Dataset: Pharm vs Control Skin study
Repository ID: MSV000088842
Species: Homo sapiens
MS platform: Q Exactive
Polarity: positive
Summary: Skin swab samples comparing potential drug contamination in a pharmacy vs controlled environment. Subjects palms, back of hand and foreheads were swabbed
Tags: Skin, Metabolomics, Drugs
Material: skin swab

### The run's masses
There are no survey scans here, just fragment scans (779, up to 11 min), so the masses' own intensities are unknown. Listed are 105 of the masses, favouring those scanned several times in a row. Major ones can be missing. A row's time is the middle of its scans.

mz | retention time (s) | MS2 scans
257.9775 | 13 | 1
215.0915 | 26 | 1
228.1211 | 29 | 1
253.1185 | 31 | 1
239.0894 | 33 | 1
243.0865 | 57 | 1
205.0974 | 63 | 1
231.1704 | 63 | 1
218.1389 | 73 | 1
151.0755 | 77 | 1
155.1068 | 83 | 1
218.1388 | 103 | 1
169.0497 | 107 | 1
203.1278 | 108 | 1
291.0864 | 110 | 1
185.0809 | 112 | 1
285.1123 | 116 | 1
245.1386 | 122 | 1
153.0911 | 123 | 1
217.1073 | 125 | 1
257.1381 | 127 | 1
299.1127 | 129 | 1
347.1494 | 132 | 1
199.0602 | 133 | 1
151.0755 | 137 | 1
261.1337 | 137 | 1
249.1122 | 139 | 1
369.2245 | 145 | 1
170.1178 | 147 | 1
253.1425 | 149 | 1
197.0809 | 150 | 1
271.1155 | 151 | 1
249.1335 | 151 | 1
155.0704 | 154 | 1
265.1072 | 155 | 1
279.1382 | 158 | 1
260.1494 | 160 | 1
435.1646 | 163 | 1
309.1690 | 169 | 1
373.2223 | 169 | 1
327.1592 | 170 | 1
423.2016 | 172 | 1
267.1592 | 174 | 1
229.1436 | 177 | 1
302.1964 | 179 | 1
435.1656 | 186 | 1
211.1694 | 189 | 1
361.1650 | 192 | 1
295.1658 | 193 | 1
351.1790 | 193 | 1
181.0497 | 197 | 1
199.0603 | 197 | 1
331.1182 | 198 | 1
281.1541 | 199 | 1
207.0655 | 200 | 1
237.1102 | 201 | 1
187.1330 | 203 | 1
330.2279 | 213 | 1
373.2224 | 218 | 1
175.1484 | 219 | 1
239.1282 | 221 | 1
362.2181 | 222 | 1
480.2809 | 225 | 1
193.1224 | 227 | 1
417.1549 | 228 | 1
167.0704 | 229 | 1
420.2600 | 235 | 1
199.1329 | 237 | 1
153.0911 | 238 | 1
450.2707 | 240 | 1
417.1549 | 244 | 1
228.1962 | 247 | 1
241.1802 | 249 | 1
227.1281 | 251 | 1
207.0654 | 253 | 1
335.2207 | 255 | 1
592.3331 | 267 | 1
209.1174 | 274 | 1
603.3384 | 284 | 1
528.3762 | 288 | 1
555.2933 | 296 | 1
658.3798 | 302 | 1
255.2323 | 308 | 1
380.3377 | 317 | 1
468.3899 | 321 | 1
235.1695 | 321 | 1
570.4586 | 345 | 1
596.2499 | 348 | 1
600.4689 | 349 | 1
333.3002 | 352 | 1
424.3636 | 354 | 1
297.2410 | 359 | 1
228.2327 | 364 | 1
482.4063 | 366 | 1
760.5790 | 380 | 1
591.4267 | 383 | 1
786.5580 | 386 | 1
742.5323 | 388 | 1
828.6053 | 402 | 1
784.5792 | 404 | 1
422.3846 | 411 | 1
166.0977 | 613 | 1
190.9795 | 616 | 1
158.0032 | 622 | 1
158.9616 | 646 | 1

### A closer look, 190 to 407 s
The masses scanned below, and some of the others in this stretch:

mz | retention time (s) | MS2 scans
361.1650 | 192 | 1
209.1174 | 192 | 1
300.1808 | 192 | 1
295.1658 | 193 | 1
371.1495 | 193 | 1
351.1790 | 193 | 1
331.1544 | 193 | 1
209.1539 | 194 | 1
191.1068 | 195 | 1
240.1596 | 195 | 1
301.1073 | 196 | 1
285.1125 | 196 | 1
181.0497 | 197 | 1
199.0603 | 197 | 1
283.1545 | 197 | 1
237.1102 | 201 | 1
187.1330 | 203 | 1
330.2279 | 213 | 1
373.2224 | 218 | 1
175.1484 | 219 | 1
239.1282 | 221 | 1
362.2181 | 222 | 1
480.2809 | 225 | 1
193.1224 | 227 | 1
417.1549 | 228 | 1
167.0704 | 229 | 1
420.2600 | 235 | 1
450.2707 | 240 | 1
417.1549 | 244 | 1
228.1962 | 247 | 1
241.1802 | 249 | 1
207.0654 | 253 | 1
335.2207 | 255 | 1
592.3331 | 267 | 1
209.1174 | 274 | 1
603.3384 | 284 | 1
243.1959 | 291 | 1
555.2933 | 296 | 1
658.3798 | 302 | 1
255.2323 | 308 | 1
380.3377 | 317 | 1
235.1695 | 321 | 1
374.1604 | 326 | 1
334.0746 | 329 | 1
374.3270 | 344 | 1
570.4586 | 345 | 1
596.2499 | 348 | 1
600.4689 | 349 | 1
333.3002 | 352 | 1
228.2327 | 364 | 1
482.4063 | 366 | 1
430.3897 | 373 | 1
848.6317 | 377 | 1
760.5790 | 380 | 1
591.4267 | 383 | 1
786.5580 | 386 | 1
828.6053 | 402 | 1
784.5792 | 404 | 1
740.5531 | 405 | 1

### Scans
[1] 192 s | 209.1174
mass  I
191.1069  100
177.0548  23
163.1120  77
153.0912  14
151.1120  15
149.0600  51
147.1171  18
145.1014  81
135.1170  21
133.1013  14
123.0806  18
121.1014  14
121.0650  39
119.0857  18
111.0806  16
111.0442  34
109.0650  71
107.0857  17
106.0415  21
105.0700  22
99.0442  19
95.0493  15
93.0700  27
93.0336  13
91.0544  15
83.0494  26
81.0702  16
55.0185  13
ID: Composition C12H17O3+; not identified further. May be an in-source fragment. (p = 1.00).
Peaks: 191.1069 C12H15O2+ (loss of H2O); 163.1120 C11H15O+ (loss of CH2O2); 153.0912 C9H13O2+ (loss of C3H4O); 151.1120 C10H15O+ (loss of C2H2O2); 149.0600 C9H9O2+ (loss of C3H8O); 147.1171 C11H15+ (loss of CH2O3); 145.1014 C11H13+ (loss of CH2O2 + H2O); 135.1170 C10H15+ (loss of C2H2O3); 133.1013 C10H13+ (loss of C2H4O3); 121.1014 C9H13+ (loss of C3H4O3); 121.0650 C8H9O+ (loss of C4H8O2); 119.0857 C9H11+ (loss of C3H6O3); 111.0806 C7H11O+ (loss of C5H6O2); 111.0442 C6H7O2+ (loss of C6H10O); 109.0650 C7H9O+ (loss of C5H8O2); 107.0857 C8H11+ (loss of C4H6O3); 106.0415 C7H6O+•; 105.0700 C8H9+ (loss of C4H8O3); 99.0442 C5H7O2+ (loss of C7H10O); 95.0493 C6H7O+ (loss of C6H10O2); 93.0700 C7H9+ (loss of C5H8O3); 93.0336 C6H5O+ (loss of C6H12O2); 91.0544 C7H7+ (loss of C5H10O3); 83.0494 C5H7O+ (loss of C7H10O2); 81.0702 C6H9+ (loss of C6H8O3); 55.0185 C3H3O+ (loss of C9H14O2)

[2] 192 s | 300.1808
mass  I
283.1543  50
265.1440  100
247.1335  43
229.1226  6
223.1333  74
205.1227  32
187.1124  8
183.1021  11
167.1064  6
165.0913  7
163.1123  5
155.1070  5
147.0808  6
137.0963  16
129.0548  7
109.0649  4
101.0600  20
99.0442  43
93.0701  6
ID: C15H26NO5+; most likely C15H22O5 as [M+NH4]+. No structure assigned. (p = 0.99).
Structure candidates for C15H22O5 [M+NH4]+, most likely first: 2,5,8,11,14-Pentadecanepentone, CC(=O)CCC(=O)CCC(=O)CCC(=O)CCC(C)=O: 13%; other: 87%
Peaks: 283.1543 C15H23O5+ (loss of NH3); 265.1440 C15H21O4+ (loss of H2O + NH3); 247.1335 C15H19O3+ (loss of 2 H2O + NH3); 229.1226 C15H17O2+; 223.1333 C13H19O3+ (loss of C2H7NO2); 205.1227 C13H17O2+; 187.1124 C13H15O+; 183.1021 C10H15O3+ (loss of C5H11NO2); 167.1064 C10H15O2+ (loss of C5H11NO3); 165.0913 C10H13O2+ (loss of C5H13NO3); 163.1123 C11H15O+ (loss of C4H11NO4); 155.1070 C9H15O2+ (loss of C6H11NO3); 147.0808 C10H11O+; 137.0963 C9H13O+ (loss of C6H13NO4); 129.0548 C6H9O3+ (loss of C9H17NO2); 109.0649 C7H9O+ (loss of C8H17NO4); 101.0600 C5H9O2+ (loss of C10H17NO3); 99.0442 C5H7O2+; 93.0701 C7H9+

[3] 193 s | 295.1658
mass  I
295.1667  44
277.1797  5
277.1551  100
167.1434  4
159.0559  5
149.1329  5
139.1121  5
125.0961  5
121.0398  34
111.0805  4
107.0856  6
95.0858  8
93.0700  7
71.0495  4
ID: C15H23N2O4+; most likely C15H22N2O4 as [M+H]+. No structure assigned. (p = 0.85).
Peaks: 295.1667 C15H23N2O4+ precursor; 277.1551 C15H21N2O3+ (loss of H2O); 167.1434 C11H19O+ (loss of C4H4N2O3); 159.0559 C9H7N2O+; 149.1329 C11H17+ (loss of C4H6N2O4); 139.1121 C9H15O+ (loss of C6H8N2O3); 125.0961 C8H13O+ (loss of C7H10N2O3); 121.0398 C6H5N2O+ (loss of C9H18O3); 111.0805 C7H11O+ (loss of C8H12N2O3); 107.0856 C8H11+ (loss of C7H12N2O4); 95.0858 C7H11+; 93.0700 C7H9+; 71.0495 C4H7O+

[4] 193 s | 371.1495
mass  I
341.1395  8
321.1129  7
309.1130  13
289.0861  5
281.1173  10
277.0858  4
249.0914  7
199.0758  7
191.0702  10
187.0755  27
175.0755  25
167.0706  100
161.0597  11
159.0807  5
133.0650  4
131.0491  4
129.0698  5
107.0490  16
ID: Best ion formula, uncertain: C21H23O6+. (p = 0.88).
Peaks: 341.1395 C20H21O5+ (loss of CH2O); 321.1129 C20H17O4+; 309.1130 C19H17O4+ (loss of C2H6O2); 289.0861 C19H13O3+; 281.1173 C18H17O3+ (loss of C3H6O3); 277.0858 C18H13O3+; 249.0914 C17H13O2+ (loss of C4H10O4); 199.0758 C13H11O2+ (loss of C8H12O4); 191.0702 C11H11O3+ (loss of C10H12O3); 187.0755 C12H11O2+ (loss of C9H12O4); 175.0755 C11H11O2+ (loss of C10H12O4); 167.0706 C9H11O3+; 161.0597 C10H9O2+; 159.0807 C11H11O+; 133.0650 C9H9O+; 131.0491 C9H7O+; 129.0698 C10H9+; 107.0490 C7H7O+

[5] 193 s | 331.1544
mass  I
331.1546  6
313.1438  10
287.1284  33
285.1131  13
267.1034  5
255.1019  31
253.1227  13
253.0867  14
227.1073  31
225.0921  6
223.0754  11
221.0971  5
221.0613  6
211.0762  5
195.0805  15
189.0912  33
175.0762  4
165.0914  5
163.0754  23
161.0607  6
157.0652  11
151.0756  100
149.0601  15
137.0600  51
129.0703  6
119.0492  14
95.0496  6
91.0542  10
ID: Composition C19H23O5+; not identified further. (p = 1.00).
Peaks: 331.1546 C19H23O5+ precursor; 313.1438 C19H21O4+ (loss of H2O); 287.1284 C17H19O4+ (loss of C2H4O); 285.1131 C17H17O4+ (loss of C2H6O); 255.1019 C16H15O3+ (loss of C3H8O2); 253.1227 C17H17O2+ (loss of C2H6O3); 253.0867 C16H13O3+; 227.1073 C15H15O2+ (loss of C4H8O3); 225.0921 C15H13O2+ (loss of C4H10O3); 221.0971 C16H13O+; 211.0762 C14H11O2+ (loss of C5H12O3); 195.0805 C14H11O+ (loss of C5H12O4); 189.0912 C12H13O2+ (loss of C7H10O3); 175.0762 C11H11O2+ (loss of C8H12O3); 165.0914 C10H13O2+ (loss of C9H10O3); 163.0754 C10H11O2+ (loss of C9H12O3); 161.0607 C10H9O2+ (loss of C9H14O3); 157.0652 C11H9O+ (loss of C8H14O4); 151.0756 C9H11O2+ (loss of C10H12O3); 149.0601 C9H9O2+ (loss of C10H14O3); 137.0600 C8H9O2+ (loss of C11H14O3); 129.0703 C10H9+; 119.0492 C8H7O+; 95.0496 C6H7O+; 91.0542 C7H7+

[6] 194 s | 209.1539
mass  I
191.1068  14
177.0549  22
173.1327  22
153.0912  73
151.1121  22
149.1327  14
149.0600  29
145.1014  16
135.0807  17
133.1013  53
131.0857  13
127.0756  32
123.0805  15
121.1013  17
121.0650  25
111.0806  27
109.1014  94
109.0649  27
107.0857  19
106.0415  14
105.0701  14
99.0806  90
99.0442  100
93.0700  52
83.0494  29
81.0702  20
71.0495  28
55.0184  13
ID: Composition C13H21O2+; not identified further. May be an in-source fragment. (p = 1.00).
Peaks: 173.1327 C13H17+ (loss of 2 H2O); 153.0912 C9H13O2+ (loss of C4H8); 151.1121 C10H15O+ (loss of C3H6O); 149.1327 C11H17+ (loss of C2H4O2); 145.1014 C11H13+; 135.0807 C9H11O+ (loss of C4H10O); 133.1013 C10H13+ (loss of C3H8O2); 131.0857 C10H11+; 127.0756 C7H11O2+ (loss of C6H10); 121.1013 C9H13+ (loss of C4H8O2); 121.0650 C8H9O+ (loss of C5H12O); 111.0806 C7H11O+ (loss of C6H10O); 109.1014 C8H13+ (loss of C5H8O2); 109.0649 C7H9O+ (loss of C6H12O); 107.0857 C8H11+ (loss of C5H10O2); 106.0415 C7H6O+•; 105.0701 C8H9+ (loss of C5H12O2); 99.0806 C6H11O+ (loss of C7H10O); 99.0442 C5H7O2+ (loss of C8H14); 93.0700 C7H9+ (loss of C6H12O2); 83.0494 C5H7O+ (loss of C8H14O); 81.0702 C6H9+ (loss of C7H12O2); 71.0495 C4H7O+ (loss of C9H14O); 55.0184 C3H3O+ (loss of C10H18O)

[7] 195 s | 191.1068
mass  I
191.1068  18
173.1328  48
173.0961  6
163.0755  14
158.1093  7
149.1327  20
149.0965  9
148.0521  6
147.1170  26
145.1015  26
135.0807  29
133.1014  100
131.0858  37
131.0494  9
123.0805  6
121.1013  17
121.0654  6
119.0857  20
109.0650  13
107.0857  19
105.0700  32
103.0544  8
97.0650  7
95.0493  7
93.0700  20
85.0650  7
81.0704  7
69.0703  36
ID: Composition C12H15O2+; not identified further. May be an in-source fragment. (p = 1.00).
Peaks: 191.1068 C12H15O2+ precursor; 173.0961 C12H13O+ (loss of H2O); 163.0755 C10H11O2+ (loss of C2H4); 149.0965 C10H13O+ (loss of C2H2O); 147.1170 C11H15+ (loss of CO2); 145.1015 C11H13+ (loss of CH2O2); 135.0807 C9H11O+ (loss of C3H4O); 133.1014 C10H13+ (loss of C2H2O2); 131.0858 C10H11+ (loss of C2H4O2); 131.0494 C9H7O+ (loss of C3H8O); 121.1013 C9H13+ (loss of C3H2O2); 121.0654 C8H9O+ (loss of C4H6O); 119.0857 C9H11+ (loss of C3H4O2); 109.0650 C7H9O+ (loss of C5H6O); 107.0857 C8H11+ (loss of C4H4O2); 105.0700 C8H9+ (loss of C4H6O2); 103.0544 C8H7+ (loss of C4H8O2); 97.0650 C6H9O+ (loss of C6H6O); 95.0493 C6H7O+ (loss of C6H8O); 93.0700 C7H9+ (loss of C5H6O2); 85.0650 C5H9O+ (loss of C7H6O); 81.0704 C6H9+ (loss of C6H6O2); 69.0703 C5H9+ (loss of C7H6O2)

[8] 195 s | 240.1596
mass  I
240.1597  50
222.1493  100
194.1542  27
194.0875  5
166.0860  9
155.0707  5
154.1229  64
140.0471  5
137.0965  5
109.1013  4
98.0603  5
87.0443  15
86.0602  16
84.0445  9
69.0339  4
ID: C13H22NO3+; most likely C13H21NO3 as [M+H]+. No structure assigned. (p = 0.78).
Peaks: 240.1597 C13H22NO3+ precursor; 222.1493 C13H20NO2+ (loss of H2O); 194.1542 C12H20NO+ (loss of CH2O2); 166.0860 C9H12NO2+ (loss of C4H10O); 155.0707 C8H11O3+ (loss of C5H11N); 154.1229 C9H16NO+ (loss of C4H6O2); 137.0965 C9H13O+ (loss of C4H9NO2); 109.1013 C8H13+ (loss of C5H9NO3); 98.0603 C5H8NO+ (loss of C8H14O2); 87.0443 C4H7O2+ (loss of C9H15NO); 86.0602 C4H8NO+ (loss of C9H14O2); 84.0445 C4H6NO+ (loss of C9H16O2); 69.0339 C4H5O+ (loss of C9H17NO2)

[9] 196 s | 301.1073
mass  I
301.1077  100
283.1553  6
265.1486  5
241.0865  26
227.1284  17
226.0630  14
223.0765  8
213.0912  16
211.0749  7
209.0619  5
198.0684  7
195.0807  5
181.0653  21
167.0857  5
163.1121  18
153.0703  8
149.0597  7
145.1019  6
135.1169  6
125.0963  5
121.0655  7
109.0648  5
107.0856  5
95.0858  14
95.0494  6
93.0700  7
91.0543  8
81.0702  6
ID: C17H17O5+; most likely C17H16O5 as [M+H]+. No structure assigned. (p = 0.73).
Structure candidates for C17H16O5 [M+H]+, most likely first: COc1cc(C=Cc2cc(C=O)c(O)c(OC)c2)ccc1O: 12%; other: 88%
Peaks: 301.1077 C17H17O5+ precursor; 241.0865 C15H13O3+ (loss of C2H4O2); 226.0630 C14H10O3+•; 223.0765 C15H11O2+ (loss of C2H6O3); 213.0912 C14H13O2+ (loss of C3H4O3); 211.0749 C14H11O2+ (loss of C3H6O3); 198.0684 C13H10O2+•; 195.0807 C14H11O+ (loss of C3H6O4); 181.0653 C13H9O+ (loss of C4H8O4); 167.0857 C13H11+ (loss of C4H6O5); 153.0703 C12H9+ (loss of C5H8O5); 149.0597 C9H9O2+ (loss of C8H8O3); 145.1019 C11H13+ (loss of C6H4O5); 121.0655 C8H9O+ (loss of C9H8O4); 109.0648 C7H9O+ (loss of C10H8O4); 107.0856 C8H11+ (loss of C9H6O5); 95.0858 C7H11+; 95.0494 C6H7O+; 93.0700 C7H9+; 91.0543 C7H7+; 81.0702 C6H9+

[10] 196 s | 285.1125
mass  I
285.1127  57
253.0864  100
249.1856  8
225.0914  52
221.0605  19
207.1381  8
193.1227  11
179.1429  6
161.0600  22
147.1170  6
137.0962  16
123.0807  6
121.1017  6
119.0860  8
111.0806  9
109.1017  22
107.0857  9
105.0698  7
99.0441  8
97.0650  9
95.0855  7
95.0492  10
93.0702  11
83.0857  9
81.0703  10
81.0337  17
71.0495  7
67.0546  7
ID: Composition C17H17O4+; not identified further. (p = 1.00).
Structure candidates for C17H18O5 [M+H-H2O]+, most likely first: guaiacyl chalcone, COc1cc(C=CC(O)c2ccc(O)c(OC)c2)ccc1O: 40%; other: 60%
Peaks: 285.1127 C17H17O4+ precursor; 253.0864 C16H13O3+ (loss of CH4O); 225.0914 C15H13O2+ (loss of C2H4O2); 221.0605 C15H9O2+; 161.0600 C10H9O2+ (loss of C7H8O2); 137.0962 C9H13O+ (loss of C8H4O3); 121.1017 C9H13+ (loss of C8H4O4); 119.0860 C9H11+ (loss of C8H6O4); 111.0806 C7H11O+ (loss of C10H6O3); 107.0857 C8H11+ (loss of C9H6O4); 105.0698 C8H9+ (loss of C9H8O4); 99.0441 C5H7O2+ (loss of C12H10O2); 97.0650 C6H9O+ (loss of C11H8O3); 95.0855 C7H11+ (loss of C10H6O4); 95.0492 C6H7O+ (loss of C11H10O3); 93.0702 C7H9+ (loss of C10H8O4); 83.0857 C6H11+; 81.0703 C6H9+; 81.0337 C5H5O+; 71.0495 C4H7O+; 67.0546 C5H7+

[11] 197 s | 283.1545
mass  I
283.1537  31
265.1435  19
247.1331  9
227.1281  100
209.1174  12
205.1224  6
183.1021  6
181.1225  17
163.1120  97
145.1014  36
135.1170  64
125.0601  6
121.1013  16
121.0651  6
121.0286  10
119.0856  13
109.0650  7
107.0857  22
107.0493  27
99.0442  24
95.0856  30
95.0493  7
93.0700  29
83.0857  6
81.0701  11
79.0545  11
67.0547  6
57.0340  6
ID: Composition C15H23O5+; not identified further. (p = 1.00).
Peaks: 283.1537 C15H23O5+ precursor; 265.1435 C15H21O4+ (loss of H2O); 247.1331 C15H19O3+ (loss of 2 H2O); 227.1281 C12H19O4+ (loss of C3H4O); 209.1174 C12H17O3+ (loss of C3H6O2); 205.1224 C13H17O2+ (loss of C2H6O3); 183.1021 C10H15O3+ (loss of C5H8O2); 181.1225 C11H17O2+ (loss of C4H6O3); 163.1120 C11H15O+ (loss of C4H8O4); 145.1014 C11H13+ (loss of C4H10O5); 135.1170 C10H15+ (loss of C5H8O5); 125.0601 C7H9O2+ (loss of C8H14O3); 121.1013 C9H13+ (loss of C6H10O5); 121.0651 C8H9O+ (loss of C7H14O4); 121.0286 C7H5O2+ (loss of C8H18O3); 119.0856 C9H11+ (loss of C6H12O5); 109.0650 C7H9O+ (loss of C8H14O4); 107.0857 C8H11+ (loss of C7H12O5); 107.0493 C7H7O+ (loss of C8H16O4); 99.0442 C5H7O2+ (loss of C10H16O3); 95.0856 C7H11+ (loss of C8H12O5); 95.0493 C6H7O+ (loss of C9H16O4); 93.0700 C7H9+ (loss of C8H14O5); 83.0857 C6H11+; 81.0701 C6H9+; 79.0545 C6H7+; 67.0547 C5H7+; 57.0340 C3H5O+

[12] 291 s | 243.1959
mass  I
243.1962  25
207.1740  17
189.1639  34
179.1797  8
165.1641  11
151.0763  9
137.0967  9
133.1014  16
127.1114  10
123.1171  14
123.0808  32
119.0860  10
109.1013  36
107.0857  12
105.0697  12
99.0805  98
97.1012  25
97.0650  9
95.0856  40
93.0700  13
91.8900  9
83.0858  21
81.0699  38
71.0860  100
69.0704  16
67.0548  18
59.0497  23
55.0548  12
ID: C14H27O3+; most likely C14H26O3 as [M+H]+. No structure assigned. (p = 0.92).
Structure candidates for C14H26O3 [M+H]+, most likely first: 9-oxotetradecanoic acid, CCCCCC(=O)CCCCCCCC(=O)O: 41%; other: 59%
Peaks: 243.1962 C14H27O3+ precursor; 207.1740 C14H23O+ (loss of 2 H2O); 189.1639 C14H21+ (loss of 3 H2O); 179.1797 C13H23+ (loss of CH2O2 + H2O); 165.1641 C12H21+ (loss of C2H6O3); 133.1014 C10H13+; 127.1114 C8H15O+ (loss of C6H12O2); 123.1171 C9H15+ (loss of C5H12O3); 119.0860 C9H11+; 109.1013 C8H13+ (loss of C6H14O3); 107.0857 C8H11+; 105.0697 C8H9+; 99.0805 C6H11O+ (loss of C8H16O2); 97.1012 C7H13+ (loss of C7H14O3); 97.0650 C6H9O+ (loss of C8H18O2); 95.0856 C7H11+ (loss of C7H16O3); 93.0700 C7H9+; 83.0858 C6H11+ (loss of C8H16O3); 81.0699 C6H9+ (loss of C8H18O3); 71.0860 C5H11+ (loss of C9H16O3); 69.0704 C5H9+ (loss of C9H18O3); 67.0548 C5H7+ (loss of C9H20O3); 59.0497 C3H7O+ (loss of C11H20O2); 55.0548 C4H7+ (loss of C10H20O3)

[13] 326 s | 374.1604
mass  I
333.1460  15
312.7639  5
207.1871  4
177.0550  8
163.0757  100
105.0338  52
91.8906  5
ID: C20H24NO6+; most likely C20H20O6 as [M+NH4]+. No structure assigned. (p = 0.96).
Peaks: 177.0550 C10H9O3+ (loss of C10H15NO3); 163.0757 C10H11O2+; 105.0338 C7H5O+

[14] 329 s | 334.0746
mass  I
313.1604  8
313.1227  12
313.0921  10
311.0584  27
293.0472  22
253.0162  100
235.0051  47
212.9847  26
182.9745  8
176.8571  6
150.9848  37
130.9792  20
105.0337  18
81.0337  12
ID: Probably not a sample metabolite as such: iron adduct ion, FeC15H20NO4+. (p = 0.58)

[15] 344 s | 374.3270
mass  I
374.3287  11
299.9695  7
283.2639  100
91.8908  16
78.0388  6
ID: Composition C21H44NO4+; not identified further. (p = 0.92).
Peaks: 374.3287 C21H44NO4+ precursor; 283.2639 C18H35O2+ (loss of C3H9NO2)

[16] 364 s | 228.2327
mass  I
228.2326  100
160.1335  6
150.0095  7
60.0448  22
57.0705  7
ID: C14H30NO+; most likely C14H29NO as [M+H]+. No structure assigned. (p = 0.83).
Structure candidates for C14H29NO [M+H]+, most likely first: CC(=O)NCCCCCCCCCC(C)C (in silico): 10%; N-dodecylacetamide, CCCCCCCCCCCCNC(C)=O: 7%; other: 83%
Peaks: 228.2326 C14H30NO+ precursor; 60.0448 C2H6NO+ (loss of C12H24); 57.0705 C4H9+ (loss of C10H21NO)

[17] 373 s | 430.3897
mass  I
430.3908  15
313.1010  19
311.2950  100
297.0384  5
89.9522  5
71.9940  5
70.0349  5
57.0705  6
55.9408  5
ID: Best ion formula, uncertain: C25H52NO4+. (p = 0.83).
Peaks: 430.3908 C25H52NO4+ precursor; 311.2950 C20H39O2+ (loss of C5H13NO2); 57.0705 C4H9+

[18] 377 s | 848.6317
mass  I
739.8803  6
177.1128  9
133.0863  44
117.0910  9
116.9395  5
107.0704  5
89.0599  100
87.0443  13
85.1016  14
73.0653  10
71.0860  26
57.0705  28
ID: C42H90NO15+; most likely C42H86O15 as [M+NH4]+. No structure assigned. (p = 0.95).
Peaks: 177.1128 C8H17O4+; 133.0863 C6H13O3+; 117.0910 C6H13O2+; 107.0704 C4H11O3+; 89.0599 C4H9O2+; 87.0443 C4H7O2+; 85.1016 C6H13+; 73.0653 C4H9O+; 71.0860 C5H11+; 57.0705 C4H9+

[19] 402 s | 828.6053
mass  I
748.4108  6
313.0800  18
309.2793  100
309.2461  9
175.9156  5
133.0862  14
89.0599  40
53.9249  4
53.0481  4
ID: Tentatively CCCCCCCCC=CCCCCCCCC(=O)OCCOCCOCCOCCOCCOCCOCCOCCOCCOCCOCCOCCO or a related isomer (C42H82O14, [M+NH4]+). (p = 0.64).
Peaks: 313.0800 C13H15NO8+•; 309.2793 C20H37O2+; 133.0862 C6H13O3+; 89.0599 C4H9O2+

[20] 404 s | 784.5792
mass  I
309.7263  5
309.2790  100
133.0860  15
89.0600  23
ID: C40H82NO13+; most likely C40H78O13 as [M+NH4]+. No structure assigned. (p = 0.95).
Structure candidates for C40H78O13 [M+NH4]+, most likely first: CCCCCCCCC=CCCCCCCCC(=O)OCCOCCOCCOCCOCCOCCOCCOCCOCCOCCOCCO (in silico): 20%; other: 80%
Peaks: 309.2790 C20H37O2+; 133.0860 C6H13O3+; 89.0600 C4H9O2+

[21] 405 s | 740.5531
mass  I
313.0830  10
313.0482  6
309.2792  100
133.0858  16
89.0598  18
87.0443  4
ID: C38H78NO12+; most likely C38H74O12 as [M+NH4]+. No structure assigned. (p = 0.96).
Structure candidates for C38H74O12 [M+NH4]+, most likely first: CCCCCCCCC=CCCCCCCCC(=O)OCCOCCOCCOCCOCCOCCOCCOCCOCCOCCO (in silico): 22%; other: 78%
Peaks: 309.2792 C20H37O2+; 133.0858 C6H13O3+; 89.0598 C4H9O2+; 87.0443 C4H7O2+

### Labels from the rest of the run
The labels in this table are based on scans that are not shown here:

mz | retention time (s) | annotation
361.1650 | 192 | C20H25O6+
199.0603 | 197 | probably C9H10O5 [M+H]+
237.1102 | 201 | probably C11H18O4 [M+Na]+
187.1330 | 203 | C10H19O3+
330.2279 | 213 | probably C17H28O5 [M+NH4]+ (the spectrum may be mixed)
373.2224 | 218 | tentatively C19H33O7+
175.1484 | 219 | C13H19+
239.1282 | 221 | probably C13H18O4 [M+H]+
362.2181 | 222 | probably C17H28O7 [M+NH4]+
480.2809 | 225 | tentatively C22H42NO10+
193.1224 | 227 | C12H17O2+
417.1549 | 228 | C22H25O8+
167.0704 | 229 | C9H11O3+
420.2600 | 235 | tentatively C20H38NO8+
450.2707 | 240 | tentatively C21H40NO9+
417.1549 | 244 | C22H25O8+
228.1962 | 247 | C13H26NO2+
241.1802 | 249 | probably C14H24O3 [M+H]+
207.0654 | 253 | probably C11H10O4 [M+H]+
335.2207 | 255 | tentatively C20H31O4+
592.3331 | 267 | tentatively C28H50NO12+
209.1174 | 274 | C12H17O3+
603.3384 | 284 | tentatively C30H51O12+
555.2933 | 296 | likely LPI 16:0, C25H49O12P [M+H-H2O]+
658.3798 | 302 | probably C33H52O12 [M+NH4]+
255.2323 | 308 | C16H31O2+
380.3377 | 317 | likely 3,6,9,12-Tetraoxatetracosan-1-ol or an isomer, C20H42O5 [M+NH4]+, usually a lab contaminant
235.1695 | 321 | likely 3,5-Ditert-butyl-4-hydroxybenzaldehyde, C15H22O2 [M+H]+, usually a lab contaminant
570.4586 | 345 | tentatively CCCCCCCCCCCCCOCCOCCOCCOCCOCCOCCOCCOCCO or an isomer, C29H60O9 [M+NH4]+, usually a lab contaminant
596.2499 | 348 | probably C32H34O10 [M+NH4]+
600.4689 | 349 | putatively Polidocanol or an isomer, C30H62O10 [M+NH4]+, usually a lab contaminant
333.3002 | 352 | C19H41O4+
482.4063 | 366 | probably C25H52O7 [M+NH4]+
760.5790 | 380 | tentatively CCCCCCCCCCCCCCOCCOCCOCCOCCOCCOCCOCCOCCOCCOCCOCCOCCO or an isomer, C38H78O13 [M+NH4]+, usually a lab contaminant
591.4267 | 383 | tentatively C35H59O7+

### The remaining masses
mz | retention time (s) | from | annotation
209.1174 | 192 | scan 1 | C12H17O3+
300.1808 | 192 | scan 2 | probably C15H22O5 [M+NH4]+
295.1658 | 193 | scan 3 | probably C15H22N2O4 [M+H]+
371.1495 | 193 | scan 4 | tentatively C21H23O6+
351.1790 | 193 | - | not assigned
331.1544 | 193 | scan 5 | C19H23O5+
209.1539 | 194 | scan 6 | C13H21O2+
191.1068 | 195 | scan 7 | C12H15O2+
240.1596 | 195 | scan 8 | probably C13H21NO3 [M+H]+
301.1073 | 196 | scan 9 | probably C17H16O5 [M+H]+
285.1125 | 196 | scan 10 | C17H17O4+
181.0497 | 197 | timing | probably [M+H-H2O]+ of the molecule that gives 199.0603 (C9H10O5)
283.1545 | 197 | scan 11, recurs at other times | C15H23O5+ (perhaps background, or a peak's tail)
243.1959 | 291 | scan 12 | probably C14H26O3 [M+H]+
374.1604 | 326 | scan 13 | probably C20H20O6 [M+NH4]+
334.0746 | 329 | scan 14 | probably an iron adduct ion
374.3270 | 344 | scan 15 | C21H44NO4+
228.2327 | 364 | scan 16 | probably C14H29NO [M+H]+
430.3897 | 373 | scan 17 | tentatively C25H52NO4+
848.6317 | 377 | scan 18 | probably C42H86O15 [M+NH4]+
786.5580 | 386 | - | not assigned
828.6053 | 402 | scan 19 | tentatively CCCCCCCCC=CCCCCCCCC(=O)OCCOCCOCCOCCOCCOCCOCCOCCOCCOCCOCCOCCO or an isomer, C42H82O14 [M+NH4]+, usually a lab contaminant
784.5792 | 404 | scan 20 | probably C40H78O13 [M+NH4]+
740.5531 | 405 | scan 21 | probably C38H74O12 [M+NH4]+

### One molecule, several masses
- At 197 s, 2 masses probably come from one molecule, C9H10O5: 199.0603 [M+H]+ and 181.0497 [M+H-H2O]+.